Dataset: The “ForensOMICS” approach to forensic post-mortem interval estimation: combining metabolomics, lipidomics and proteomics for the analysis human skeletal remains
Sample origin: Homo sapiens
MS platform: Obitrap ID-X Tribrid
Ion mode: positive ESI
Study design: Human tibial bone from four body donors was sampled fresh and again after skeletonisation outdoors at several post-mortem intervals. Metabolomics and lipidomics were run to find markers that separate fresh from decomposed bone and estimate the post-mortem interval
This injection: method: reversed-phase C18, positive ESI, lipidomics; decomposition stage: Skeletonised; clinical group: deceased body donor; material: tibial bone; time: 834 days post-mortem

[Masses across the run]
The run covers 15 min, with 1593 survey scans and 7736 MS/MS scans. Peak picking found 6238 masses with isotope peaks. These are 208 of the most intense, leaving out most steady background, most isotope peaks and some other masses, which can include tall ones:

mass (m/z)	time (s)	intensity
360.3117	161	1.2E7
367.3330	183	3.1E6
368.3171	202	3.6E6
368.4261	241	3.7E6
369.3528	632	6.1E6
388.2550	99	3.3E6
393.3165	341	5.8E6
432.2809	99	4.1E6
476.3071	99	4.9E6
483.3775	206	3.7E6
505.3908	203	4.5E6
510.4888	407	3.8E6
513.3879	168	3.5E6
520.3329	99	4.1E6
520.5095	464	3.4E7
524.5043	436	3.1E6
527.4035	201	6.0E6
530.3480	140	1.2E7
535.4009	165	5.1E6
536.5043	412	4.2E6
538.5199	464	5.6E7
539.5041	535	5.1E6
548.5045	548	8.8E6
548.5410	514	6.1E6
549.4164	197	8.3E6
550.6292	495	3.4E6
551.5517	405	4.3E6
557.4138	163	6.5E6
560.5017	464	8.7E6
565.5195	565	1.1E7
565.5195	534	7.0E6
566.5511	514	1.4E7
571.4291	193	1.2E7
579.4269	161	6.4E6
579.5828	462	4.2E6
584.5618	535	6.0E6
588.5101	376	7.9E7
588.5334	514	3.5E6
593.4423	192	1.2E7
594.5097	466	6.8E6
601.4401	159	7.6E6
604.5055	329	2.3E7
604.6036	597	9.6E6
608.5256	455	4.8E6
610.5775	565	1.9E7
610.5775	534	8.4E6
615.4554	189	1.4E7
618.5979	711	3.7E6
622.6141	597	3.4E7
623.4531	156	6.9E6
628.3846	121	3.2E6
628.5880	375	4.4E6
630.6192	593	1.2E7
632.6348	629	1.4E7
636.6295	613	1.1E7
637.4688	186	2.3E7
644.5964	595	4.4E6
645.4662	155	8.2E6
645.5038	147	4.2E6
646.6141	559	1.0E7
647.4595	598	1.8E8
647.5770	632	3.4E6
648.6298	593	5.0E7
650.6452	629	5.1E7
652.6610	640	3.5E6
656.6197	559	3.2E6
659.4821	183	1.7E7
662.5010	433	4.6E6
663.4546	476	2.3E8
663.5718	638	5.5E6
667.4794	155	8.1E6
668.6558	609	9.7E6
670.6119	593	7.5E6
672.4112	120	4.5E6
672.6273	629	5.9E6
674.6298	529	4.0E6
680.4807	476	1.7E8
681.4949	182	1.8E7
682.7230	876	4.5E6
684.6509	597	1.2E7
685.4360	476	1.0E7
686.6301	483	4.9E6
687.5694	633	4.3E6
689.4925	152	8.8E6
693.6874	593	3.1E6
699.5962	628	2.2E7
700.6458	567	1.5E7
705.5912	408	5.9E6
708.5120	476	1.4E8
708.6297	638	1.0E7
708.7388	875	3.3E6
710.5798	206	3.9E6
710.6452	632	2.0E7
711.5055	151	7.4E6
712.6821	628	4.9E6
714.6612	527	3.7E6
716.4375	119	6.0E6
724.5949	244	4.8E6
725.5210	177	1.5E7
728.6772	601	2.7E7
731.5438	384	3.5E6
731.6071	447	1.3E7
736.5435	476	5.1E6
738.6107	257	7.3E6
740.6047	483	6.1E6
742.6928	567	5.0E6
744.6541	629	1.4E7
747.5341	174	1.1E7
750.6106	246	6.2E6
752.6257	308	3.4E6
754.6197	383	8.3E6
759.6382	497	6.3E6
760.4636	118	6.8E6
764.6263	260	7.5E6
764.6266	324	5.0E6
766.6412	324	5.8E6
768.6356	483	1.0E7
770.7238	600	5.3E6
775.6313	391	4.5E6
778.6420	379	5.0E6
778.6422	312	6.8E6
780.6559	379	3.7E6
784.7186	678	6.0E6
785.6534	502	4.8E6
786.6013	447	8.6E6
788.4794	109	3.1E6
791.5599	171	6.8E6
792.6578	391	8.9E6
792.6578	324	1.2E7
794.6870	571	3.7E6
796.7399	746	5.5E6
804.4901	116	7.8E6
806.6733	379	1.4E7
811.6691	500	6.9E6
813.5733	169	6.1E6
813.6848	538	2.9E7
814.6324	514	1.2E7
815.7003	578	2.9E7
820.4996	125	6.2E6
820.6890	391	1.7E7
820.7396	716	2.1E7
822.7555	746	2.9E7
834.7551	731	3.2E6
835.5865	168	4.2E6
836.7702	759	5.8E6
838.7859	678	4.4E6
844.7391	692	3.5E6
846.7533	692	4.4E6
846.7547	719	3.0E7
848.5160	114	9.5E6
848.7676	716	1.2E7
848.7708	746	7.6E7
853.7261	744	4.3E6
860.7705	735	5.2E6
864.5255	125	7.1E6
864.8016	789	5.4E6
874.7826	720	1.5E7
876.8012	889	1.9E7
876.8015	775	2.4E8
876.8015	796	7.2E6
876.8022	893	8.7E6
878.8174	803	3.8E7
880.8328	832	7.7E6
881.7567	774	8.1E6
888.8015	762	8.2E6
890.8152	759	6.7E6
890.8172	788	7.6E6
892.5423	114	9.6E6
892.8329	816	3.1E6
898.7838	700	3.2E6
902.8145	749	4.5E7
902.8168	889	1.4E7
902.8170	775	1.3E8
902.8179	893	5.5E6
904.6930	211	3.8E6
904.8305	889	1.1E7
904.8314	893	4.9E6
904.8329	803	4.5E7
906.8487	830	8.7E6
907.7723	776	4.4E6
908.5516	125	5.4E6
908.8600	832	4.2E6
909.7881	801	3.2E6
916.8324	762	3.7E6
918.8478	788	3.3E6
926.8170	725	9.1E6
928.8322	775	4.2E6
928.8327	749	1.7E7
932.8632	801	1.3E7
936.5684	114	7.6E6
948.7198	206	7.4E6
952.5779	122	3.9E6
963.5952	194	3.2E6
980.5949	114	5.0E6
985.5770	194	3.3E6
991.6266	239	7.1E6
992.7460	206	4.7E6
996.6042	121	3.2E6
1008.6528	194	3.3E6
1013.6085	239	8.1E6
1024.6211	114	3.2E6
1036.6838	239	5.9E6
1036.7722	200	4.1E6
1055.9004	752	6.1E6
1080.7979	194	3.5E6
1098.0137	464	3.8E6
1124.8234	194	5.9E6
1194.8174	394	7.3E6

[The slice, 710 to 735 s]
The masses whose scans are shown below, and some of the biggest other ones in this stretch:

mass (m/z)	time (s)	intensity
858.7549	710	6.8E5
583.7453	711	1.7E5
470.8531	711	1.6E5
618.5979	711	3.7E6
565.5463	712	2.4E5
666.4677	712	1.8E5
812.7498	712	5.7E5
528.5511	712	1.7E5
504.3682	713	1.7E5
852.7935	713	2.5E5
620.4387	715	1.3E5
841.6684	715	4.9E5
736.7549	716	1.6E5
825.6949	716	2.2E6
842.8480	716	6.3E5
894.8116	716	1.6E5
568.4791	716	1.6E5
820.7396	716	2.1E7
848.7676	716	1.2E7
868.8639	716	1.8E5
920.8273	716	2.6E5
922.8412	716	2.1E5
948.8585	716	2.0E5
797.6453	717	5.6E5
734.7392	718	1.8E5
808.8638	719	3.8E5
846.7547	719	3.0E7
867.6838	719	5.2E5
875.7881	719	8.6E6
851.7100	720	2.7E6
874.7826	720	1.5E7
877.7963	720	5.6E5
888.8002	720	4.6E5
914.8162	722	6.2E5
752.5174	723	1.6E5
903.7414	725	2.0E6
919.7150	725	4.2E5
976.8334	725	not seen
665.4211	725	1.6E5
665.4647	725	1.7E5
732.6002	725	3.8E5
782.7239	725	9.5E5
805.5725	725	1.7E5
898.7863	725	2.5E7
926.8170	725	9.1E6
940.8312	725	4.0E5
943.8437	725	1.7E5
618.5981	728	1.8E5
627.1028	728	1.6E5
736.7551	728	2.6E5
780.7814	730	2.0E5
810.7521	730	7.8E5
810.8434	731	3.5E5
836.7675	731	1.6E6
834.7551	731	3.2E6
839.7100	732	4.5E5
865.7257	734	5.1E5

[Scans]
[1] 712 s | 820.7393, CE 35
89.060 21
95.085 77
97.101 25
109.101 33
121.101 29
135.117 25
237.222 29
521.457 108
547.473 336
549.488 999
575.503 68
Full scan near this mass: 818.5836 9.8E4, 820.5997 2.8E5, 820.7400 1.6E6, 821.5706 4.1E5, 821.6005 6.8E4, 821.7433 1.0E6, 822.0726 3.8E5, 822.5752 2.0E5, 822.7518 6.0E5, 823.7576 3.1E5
Lipid: TG 48:2 (C51H94O6, [M+NH4]+).
Assigned peaks: 575.503: C37H67O4+; 549.488: C35H65O4+; 547.473: C35H63O4+; 521.457: C33H61O4+; 95.085: C7H11+

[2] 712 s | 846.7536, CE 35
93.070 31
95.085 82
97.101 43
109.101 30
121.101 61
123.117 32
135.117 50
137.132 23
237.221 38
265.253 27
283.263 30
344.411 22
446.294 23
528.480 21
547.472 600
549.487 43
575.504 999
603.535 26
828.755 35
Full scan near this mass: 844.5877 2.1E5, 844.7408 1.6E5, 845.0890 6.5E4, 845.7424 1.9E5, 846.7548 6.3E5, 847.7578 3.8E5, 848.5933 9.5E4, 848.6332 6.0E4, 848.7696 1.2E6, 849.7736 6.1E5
Level 3: TG 50:3 | C53H96O6 | [M+NH4]+.
Assigned peaks: 575.504: C37H67O4+; 549.487: C35H65O4+; 547.472: C35H63O4+; 135.117: C10H15+; 121.101: C9H13+; 97.101: C7H13+; 95.085: C7H11+

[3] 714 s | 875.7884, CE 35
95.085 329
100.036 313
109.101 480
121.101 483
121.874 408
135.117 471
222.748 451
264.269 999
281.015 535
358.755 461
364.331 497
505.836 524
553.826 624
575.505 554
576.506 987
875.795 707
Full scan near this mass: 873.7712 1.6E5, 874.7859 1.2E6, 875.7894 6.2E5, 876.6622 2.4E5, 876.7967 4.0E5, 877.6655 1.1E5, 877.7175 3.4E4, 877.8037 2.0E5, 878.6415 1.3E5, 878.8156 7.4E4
Ion formula C55H104NO6+; adduct and structure open. The selected precursor is its M+1 isotope peak.

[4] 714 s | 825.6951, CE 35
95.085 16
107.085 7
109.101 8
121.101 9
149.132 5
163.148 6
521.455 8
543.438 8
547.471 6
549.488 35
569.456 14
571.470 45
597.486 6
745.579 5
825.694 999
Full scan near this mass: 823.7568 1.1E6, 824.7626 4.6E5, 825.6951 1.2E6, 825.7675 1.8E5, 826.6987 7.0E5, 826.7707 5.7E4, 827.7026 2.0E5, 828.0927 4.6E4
Appears at about the same time as scan 1, and together they fit one molecule, C51H94O6, as [M+NH4]+ there and [M+Na]+ here. That would make the ion C51H94NaO6+.
Assigned peaks: 825.694: precursor; 597.486: C37H66NaO4+; 569.456: C35H62NaO4+; 549.488: C35H65O4+; 543.438: C33H60NaO4+; 163.148: C12H19+; 149.132: C11H17+; 121.101: C9H13+; 109.101: C8H13+; 107.085: C8H11+; 95.085: C7H11+

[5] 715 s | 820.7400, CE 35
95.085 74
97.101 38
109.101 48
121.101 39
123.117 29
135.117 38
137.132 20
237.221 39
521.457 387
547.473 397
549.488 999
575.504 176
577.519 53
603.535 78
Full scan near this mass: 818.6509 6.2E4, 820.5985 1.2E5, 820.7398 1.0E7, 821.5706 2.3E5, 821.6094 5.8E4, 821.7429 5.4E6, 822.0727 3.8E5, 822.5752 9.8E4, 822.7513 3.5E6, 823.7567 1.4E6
[M+NH4]+ of TG 48:2, C51H94O6 (rule-based lipid annotation).
Assigned peaks: 603.535: C39H71O4+; 577.519: C37H69O4+; 575.504: C37H67O4+; 549.488: C35H65O4+; 547.473: C35H63O4+; 521.457: C33H61O4+; 109.101: C8H13+; 95.085: C7H11+

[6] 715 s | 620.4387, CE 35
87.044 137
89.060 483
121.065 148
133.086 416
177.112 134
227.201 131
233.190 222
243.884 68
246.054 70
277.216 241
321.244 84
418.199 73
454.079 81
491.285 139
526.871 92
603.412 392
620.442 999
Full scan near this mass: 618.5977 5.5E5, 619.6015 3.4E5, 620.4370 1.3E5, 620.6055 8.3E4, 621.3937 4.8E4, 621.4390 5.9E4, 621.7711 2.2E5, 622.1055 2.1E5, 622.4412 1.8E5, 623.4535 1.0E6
C32H62NO10+; most likely C32H58O10 as [M+NH4]+. No structure assigned. (p = 0.95).
Assigned peaks: 620.442: precursor; 491.285: C24H43O10+; 321.244: C23H31N+•; 277.216: C18H29O2+; 233.190: C16H25O+; 227.201: C14H27O2+; 177.112: C8H17O4+; 121.065: C8H9O+; 89.060: C4H9O2+; 87.044: C4H7O2+
Ranked candidates for C32H58O10 [M+NH4]+: Igepal CA, CC(C)(C)CC(C)(C)c1ccc(OCCOCCOCCOCCOCCOCCOCCOCCOCCO)cc1: 0.30; CCCCCCCCc1ccc(OCCOCCOCCOCCOCCOCCOCCOCCOCCO)cc1: 0.17; CCCCCCCCc1ccccc1OCCOCCOCCOCCOCCOCCOCCOCCOCCO: 0.03; something else: 0.50

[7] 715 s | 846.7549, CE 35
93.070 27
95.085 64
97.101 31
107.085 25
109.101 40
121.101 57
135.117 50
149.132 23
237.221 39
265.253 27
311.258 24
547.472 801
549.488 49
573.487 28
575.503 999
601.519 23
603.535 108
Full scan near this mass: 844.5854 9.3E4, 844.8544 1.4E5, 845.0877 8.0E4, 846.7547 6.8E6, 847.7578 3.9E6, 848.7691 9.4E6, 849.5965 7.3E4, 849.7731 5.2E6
triacylglycerol; TG 50:3; C53H96O6; [M+NH4]+.
Assigned peaks: 603.535: C39H71O4+; 575.503: C37H67O4+; 549.488: C35H65O4+; 547.472: C35H63O4+; 135.117: C10H15+; 121.101: C9H13+; 109.101: C8H13+; 95.085: C7H11+

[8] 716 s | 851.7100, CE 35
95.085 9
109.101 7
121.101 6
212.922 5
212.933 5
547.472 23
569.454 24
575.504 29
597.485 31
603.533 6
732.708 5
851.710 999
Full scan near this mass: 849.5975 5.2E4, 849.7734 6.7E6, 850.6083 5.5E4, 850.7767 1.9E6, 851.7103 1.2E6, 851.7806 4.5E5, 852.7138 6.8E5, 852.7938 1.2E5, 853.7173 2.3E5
Elutes with scan 2, and together they fit one molecule, C53H96O6, as [M+NH4]+ there and [M+Na]+ here. The ion is then C53H96NaO6+.
Assigned peaks: 851.710: precursor; 597.485: C37H66NaO4+; 575.504: C37H67O4+; 569.454: C35H62NaO4+; 547.472: C35H63O4+; 121.101: C9H13+; 109.101: C8H13+; 95.085: C7H11+

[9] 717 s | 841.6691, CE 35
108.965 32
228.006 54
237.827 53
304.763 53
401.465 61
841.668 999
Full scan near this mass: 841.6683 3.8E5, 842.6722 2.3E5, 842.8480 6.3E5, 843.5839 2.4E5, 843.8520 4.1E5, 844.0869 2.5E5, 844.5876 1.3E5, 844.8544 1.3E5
Appears at about the same time as scan 1, and together they fit one molecule, C51H94O6, as [M+NH4]+ there and [M+K]+ here. So this ion is probably C51H94KO6+.

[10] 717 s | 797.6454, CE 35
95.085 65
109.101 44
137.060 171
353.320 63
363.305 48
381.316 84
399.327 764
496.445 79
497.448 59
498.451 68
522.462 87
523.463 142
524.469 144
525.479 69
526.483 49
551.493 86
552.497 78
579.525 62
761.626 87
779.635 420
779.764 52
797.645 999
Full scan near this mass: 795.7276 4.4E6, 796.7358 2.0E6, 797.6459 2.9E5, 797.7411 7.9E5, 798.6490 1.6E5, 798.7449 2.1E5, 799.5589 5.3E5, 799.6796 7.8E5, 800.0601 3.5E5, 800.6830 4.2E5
The ion at 399.327 would be the monomer if this is a proton-bound dimer. Mass differences fit H2O to 779.635. Fragments with one fitting formula: 109.101 C8H13+, 95.085 C7H11+. No formula scored well. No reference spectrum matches. The spectrum may be mixed.

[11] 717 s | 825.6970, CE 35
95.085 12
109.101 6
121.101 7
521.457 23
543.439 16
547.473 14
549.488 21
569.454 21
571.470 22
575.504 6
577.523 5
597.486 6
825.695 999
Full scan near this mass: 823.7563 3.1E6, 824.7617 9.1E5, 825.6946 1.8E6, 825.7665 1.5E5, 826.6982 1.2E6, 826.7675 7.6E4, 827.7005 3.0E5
Appears at about the same time as scan 1, and the two masses fit one molecule, C51H94O6, as [M+NH4]+ there and [M+Na]+ here. The ion is then C51H94NaO6+.
Assigned peaks: 825.695: precursor; 597.486: C37H66NaO4+; 575.504: C37H67O4+; 569.454: C35H62NaO4+; 549.488: C35H65O4+; 547.473: C35H63O4+; 521.457: C33H61O4+; 121.101: C9H13+; 109.101: C8H13+; 95.085: C7H11+

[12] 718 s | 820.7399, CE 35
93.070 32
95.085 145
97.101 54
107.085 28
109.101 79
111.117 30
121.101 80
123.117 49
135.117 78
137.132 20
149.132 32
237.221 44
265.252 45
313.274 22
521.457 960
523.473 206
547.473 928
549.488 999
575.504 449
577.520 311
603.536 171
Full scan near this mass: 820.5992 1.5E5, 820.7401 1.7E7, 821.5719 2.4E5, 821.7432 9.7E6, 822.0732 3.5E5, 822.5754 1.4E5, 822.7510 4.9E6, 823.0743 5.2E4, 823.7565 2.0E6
triacylglycerol; TG 48:2; C51H94O6; [M+NH4]+.
Assigned peaks: 603.536: C39H71O4+; 577.520: C37H69O4+; 575.504: C37H67O4+; 549.488: C35H65O4+; 547.473: C35H63O4+; 523.473: C33H63O4+; 521.457: C33H61O4+; 265.252: C18H33O+; 237.221: C16H29O+; 135.117: C10H15+; 123.117: C9H15+; 121.101: C9H13+; 109.101: C8H13+; 97.101: C7H13+; 95.085: C7H11+

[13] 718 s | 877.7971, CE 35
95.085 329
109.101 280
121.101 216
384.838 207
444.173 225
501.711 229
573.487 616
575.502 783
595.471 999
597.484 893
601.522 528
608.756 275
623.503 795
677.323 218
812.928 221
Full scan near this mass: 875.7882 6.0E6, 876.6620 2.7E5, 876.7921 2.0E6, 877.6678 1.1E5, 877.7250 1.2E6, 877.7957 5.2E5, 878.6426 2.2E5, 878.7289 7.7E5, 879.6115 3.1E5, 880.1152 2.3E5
Fragments with one fitting formula: 121.101 C9H13+, 109.101 C8H13+, 95.085 C7H11+. No formula scored well. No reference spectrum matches. The spectrum may be mixed.

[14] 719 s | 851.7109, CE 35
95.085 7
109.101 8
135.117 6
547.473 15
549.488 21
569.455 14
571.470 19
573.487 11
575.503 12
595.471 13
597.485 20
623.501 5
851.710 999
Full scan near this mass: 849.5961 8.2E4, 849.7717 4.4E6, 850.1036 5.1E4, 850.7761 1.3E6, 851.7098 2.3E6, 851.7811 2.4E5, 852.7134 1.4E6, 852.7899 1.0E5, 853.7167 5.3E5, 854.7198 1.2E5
Appears at about the same time as scan 2, and the two masses fit one molecule, C53H96O6, as [M+NH4]+ there and [M+Na]+ here. So this ion is probably C53H96NaO6+.
Assigned peaks: 851.710: precursor; 623.501: C39H68NaO4+; 597.485: C37H66NaO4+; 595.471: C37H64NaO4+; 575.503: C37H67O4+; 573.487: C37H65O4+; 549.488: C35H65O4+; 547.473: C35H63O4+; 135.117: C10H15+; 109.101: C8H13+; 95.085: C7H11+

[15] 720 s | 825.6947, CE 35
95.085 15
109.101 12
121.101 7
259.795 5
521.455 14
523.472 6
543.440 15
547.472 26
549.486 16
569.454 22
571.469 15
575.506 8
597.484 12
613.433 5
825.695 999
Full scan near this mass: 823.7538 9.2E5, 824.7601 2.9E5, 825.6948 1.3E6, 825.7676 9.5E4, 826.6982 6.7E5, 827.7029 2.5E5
Appears at about the same time as scan 1, and together they fit one molecule, C51H94O6, as [M+NH4]+ there and [M+Na]+ here. That would make the ion C51H94NaO6+.
Assigned peaks: 825.695: precursor; 597.484: C37H66NaO4+; 571.469: C35H64NaO4+; 569.454: C35H62NaO4+; 547.472: C35H63O4+; 523.472: C33H63O4+; 121.101: C9H13+; 109.101: C8H13+; 95.085: C7H11+

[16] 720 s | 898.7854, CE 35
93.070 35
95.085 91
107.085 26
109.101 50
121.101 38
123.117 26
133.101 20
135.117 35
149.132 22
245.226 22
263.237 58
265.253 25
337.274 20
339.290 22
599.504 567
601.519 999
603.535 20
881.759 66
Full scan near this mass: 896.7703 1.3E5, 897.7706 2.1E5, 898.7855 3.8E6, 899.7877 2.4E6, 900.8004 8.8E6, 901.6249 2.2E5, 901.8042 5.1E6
Lipid: TG 54:5 (C57H100O6, [M+NH4]+).
Assigned peaks: 881.759: C57H101O6+; 601.519: C39H69O4+; 599.504: C39H67O4+; 263.237: C18H31O+; 109.101: C8H13+; 95.085: C7H11+

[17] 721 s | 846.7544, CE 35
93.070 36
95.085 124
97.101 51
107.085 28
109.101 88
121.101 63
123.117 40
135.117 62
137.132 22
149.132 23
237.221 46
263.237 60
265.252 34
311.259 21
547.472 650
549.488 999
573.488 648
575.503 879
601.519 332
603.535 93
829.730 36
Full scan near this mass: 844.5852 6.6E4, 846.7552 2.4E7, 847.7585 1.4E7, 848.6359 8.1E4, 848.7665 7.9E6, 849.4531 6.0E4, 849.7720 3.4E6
Level 3: TG 50:3 | C53H96O6 | [M+NH4]+.
Assigned peaks: 603.535: C39H71O4+; 601.519: C39H69O4+; 575.503: C37H67O4+; 573.488: C37H65O4+; 549.488: C35H65O4+; 547.472: C35H63O4+; 263.237: C18H31O+; 237.221: C16H29O+; 135.117: C10H15+; 123.117: C9H15+; 121.101: C9H13+; 109.101: C8H13+; 97.101: C7H13+; 95.085: C7H11+

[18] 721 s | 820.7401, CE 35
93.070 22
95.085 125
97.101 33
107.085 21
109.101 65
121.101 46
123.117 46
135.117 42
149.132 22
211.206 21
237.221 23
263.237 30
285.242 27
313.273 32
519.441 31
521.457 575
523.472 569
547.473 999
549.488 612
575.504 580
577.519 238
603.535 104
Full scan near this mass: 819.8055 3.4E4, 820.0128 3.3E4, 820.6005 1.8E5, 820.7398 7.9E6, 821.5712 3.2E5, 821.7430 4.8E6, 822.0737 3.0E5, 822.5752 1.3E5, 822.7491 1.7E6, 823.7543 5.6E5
triacylglycerol; TG 48:2; C51H94O6; [M+NH4]+.
Assigned peaks: 603.535: C39H71O4+; 577.519: C37H69O4+; 575.504: C37H67O4+; 549.488: C35H65O4+; 547.473: C35H63O4+; 523.472: C33H63O4+; 521.457: C33H61O4+; 135.117: C10H15+; 123.117: C9H15+; 121.101: C9H13+; 109.101: C8H13+; 95.085: C7H11+

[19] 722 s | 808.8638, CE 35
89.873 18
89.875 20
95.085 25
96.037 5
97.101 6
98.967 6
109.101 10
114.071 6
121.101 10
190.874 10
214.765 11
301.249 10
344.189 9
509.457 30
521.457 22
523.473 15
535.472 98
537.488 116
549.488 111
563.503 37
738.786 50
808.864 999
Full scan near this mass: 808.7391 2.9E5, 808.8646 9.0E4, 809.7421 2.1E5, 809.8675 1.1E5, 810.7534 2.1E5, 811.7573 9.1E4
Fragments with one fitting formula: 121.101 C9H13+, 109.101 C8H13+, 97.101 C7H13+, 95.085 C7H11+. No formula scored well. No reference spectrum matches. The spectrum may be mixed.

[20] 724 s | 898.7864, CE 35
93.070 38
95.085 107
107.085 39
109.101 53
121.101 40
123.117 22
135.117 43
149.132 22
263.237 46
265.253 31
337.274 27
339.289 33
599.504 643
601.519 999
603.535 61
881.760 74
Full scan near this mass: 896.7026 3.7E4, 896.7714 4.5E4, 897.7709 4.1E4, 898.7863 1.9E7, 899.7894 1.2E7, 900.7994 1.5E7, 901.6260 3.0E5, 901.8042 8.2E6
triacylglycerol; TG 54:5; C57H100O6; [M+NH4]+.
Assigned peaks: 881.760: C57H101O6+; 603.535: C39H71O4+; 601.519: C39H69O4+; 599.504: C39H67O4+; 263.237: C18H31O+; 135.117: C10H15+; 109.101: C8H13+; 95.085: C7H11+

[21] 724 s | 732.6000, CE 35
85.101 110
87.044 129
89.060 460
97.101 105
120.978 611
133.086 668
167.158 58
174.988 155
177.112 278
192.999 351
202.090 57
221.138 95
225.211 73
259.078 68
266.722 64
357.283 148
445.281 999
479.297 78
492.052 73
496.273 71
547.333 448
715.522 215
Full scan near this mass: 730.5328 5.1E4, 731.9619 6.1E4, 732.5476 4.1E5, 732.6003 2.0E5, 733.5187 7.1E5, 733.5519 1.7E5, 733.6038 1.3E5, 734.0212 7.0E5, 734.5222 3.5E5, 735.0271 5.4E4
Fragments with one fitting formula: 97.101 C7H13+, 89.060 C4H9O2+, 87.044 C4H7O2+, 85.101 C6H13+. Commonly read as 89.060 (polyethylene glycol unit), though other structures fit. No formula scored well. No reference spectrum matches. The spectrum may be mixed.

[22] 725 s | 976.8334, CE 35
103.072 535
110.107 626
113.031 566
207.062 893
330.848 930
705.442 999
Tentative composition C63H110NO6+. Much of the strong signal is not assigned to this ion.

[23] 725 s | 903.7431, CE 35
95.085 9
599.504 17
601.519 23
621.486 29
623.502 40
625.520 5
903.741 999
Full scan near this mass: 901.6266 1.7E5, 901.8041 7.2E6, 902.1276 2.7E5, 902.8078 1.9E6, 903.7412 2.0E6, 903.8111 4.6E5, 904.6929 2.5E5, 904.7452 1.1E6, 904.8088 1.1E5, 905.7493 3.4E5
Appears at about the same time as scan 16, and together they fit one molecule, C57H100O6, as [M+NH4]+ there and [M+Na]+ here. So this ion is probably C57H100NaO6+.
Assigned peaks: 903.741: precursor; 625.520: C41H69O4+; 601.519: C39H69O4+; 599.504: C39H67O4+; 95.085: C7H11+

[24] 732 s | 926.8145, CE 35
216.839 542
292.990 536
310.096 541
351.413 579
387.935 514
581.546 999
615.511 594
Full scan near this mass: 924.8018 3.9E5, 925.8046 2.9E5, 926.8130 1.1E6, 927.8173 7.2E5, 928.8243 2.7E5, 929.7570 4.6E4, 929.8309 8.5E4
Ion formula C59H108NO6+; adduct and structure open. A better scan would help confirm this. Much of the strong signal is not assigned to this ion.

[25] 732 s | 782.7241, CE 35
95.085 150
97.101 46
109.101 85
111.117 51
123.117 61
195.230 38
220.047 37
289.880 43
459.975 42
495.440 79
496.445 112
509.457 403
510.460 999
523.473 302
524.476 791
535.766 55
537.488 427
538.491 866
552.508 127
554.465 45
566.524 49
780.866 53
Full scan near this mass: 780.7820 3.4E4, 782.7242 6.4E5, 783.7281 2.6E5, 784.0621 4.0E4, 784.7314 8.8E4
Level 3: TG 45:0 | C48H92O6 | [M+NH4]+.
Assigned peaks: 537.488: C34H65O4+; 523.473: C33H63O4+; 509.457: C32H61O4+; 495.440: C31H59O4+; 123.117: C9H15+; 111.117: C8H15+; 109.101: C8H13+; 97.101: C7H13+; 95.085: C7H11+

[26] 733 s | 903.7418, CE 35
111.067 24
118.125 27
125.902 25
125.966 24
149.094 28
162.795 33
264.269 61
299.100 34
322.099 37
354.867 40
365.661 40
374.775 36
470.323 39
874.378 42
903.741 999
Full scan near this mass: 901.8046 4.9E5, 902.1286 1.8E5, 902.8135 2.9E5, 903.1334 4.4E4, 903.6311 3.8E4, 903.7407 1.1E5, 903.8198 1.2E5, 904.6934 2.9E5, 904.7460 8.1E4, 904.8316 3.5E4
This mass peaks at the same time as that of scan 16, and the two masses fit one molecule, C57H100O6, as [M+NH4]+ there and [M+Na]+ here. Without that clue: Tentative composition C59H99O6+. A better scan would help confirm this. The spectrum may be mixed.

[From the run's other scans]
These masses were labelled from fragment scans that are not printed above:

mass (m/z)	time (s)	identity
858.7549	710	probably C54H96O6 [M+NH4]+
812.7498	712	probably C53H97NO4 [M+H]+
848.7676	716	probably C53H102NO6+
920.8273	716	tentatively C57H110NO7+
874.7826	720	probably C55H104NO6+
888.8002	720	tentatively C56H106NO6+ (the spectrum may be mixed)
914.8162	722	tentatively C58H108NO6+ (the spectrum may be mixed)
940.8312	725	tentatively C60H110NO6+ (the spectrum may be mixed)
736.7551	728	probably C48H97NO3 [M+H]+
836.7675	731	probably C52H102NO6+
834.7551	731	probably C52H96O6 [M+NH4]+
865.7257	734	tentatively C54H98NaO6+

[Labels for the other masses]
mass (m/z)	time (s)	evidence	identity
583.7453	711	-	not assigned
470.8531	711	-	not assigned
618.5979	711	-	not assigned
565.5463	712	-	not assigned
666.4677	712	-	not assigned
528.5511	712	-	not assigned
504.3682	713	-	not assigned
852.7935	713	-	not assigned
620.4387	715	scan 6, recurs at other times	probably C32H58O10 [M+NH4]+ (perhaps background, or a peak's tail)
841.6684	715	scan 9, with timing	probably [M+K]+ of the molecule that gives 820.7396 (TG 48:2)
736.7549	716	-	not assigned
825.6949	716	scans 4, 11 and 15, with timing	probably [M+Na]+ of the molecule that gives 820.7396 (TG 48:2)
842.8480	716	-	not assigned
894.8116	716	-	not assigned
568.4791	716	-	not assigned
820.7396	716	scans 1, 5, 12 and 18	TG 48:2, C51H94O6 [M+NH4]+
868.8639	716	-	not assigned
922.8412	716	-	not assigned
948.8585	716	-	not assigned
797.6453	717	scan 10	not assigned
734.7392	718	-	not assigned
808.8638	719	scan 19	not assigned
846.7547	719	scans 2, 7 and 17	TG 50:3, C53H96O6 [M+NH4]+
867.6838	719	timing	probably [M+K]+ of the molecule that gives 846.7547 (TG 50:3)
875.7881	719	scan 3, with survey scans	probably an isotope peak of 874.7826
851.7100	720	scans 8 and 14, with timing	probably [M+Na]+ of the molecule that gives 846.7547 (TG 50:3)
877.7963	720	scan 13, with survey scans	probably an isotope peak of 874.7826
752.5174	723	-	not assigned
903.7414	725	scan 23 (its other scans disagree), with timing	probably [M+Na]+ of the molecule that gives 898.7863 (TG 54:5)
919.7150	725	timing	probably [M+K]+ of the molecule that gives 898.7863 (TG 54:5)
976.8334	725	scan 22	tentatively C63H110NO6+ (the spectrum may be mixed) (not in the survey scan, so doubtful)
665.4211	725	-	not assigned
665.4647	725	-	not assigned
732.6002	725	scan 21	not assigned
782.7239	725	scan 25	TG 45:0, C48H92O6 [M+NH4]+
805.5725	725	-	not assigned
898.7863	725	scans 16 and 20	TG 54:5, C57H100O6 [M+NH4]+
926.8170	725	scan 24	probably C59H108NO6+ (the spectrum may be mixed)
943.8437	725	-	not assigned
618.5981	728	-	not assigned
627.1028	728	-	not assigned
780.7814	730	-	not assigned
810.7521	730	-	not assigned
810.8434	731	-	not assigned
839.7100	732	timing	probably [M+Na]+ of the molecule that gives 834.7551 (C52H96O6)

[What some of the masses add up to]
- At 716 s, 3 masses probably come from one molecule, TG 48:2 (C51H94O6): 820.7396 [M+NH4]+, 825.6949 [M+Na]+ and 841.6684 [M+K]+.
- At 719 s, 3 masses probably come from one molecule, TG 50:3 (C53H96O6): 846.7547 [M+NH4]+, 851.7100 [M+Na]+ and 867.6838 [M+K]+.
- At 725 s, 3 masses probably come from one molecule, TG 54:5 (C57H100O6): 898.7863 [M+NH4]+, 903.7414 [M+Na]+ and 919.7150 [M+K]+.
- At 731 s, 2 masses probably come from one molecule, C52H96O6: 834.7551 [M+NH4]+ and 839.7100 [M+Na]+.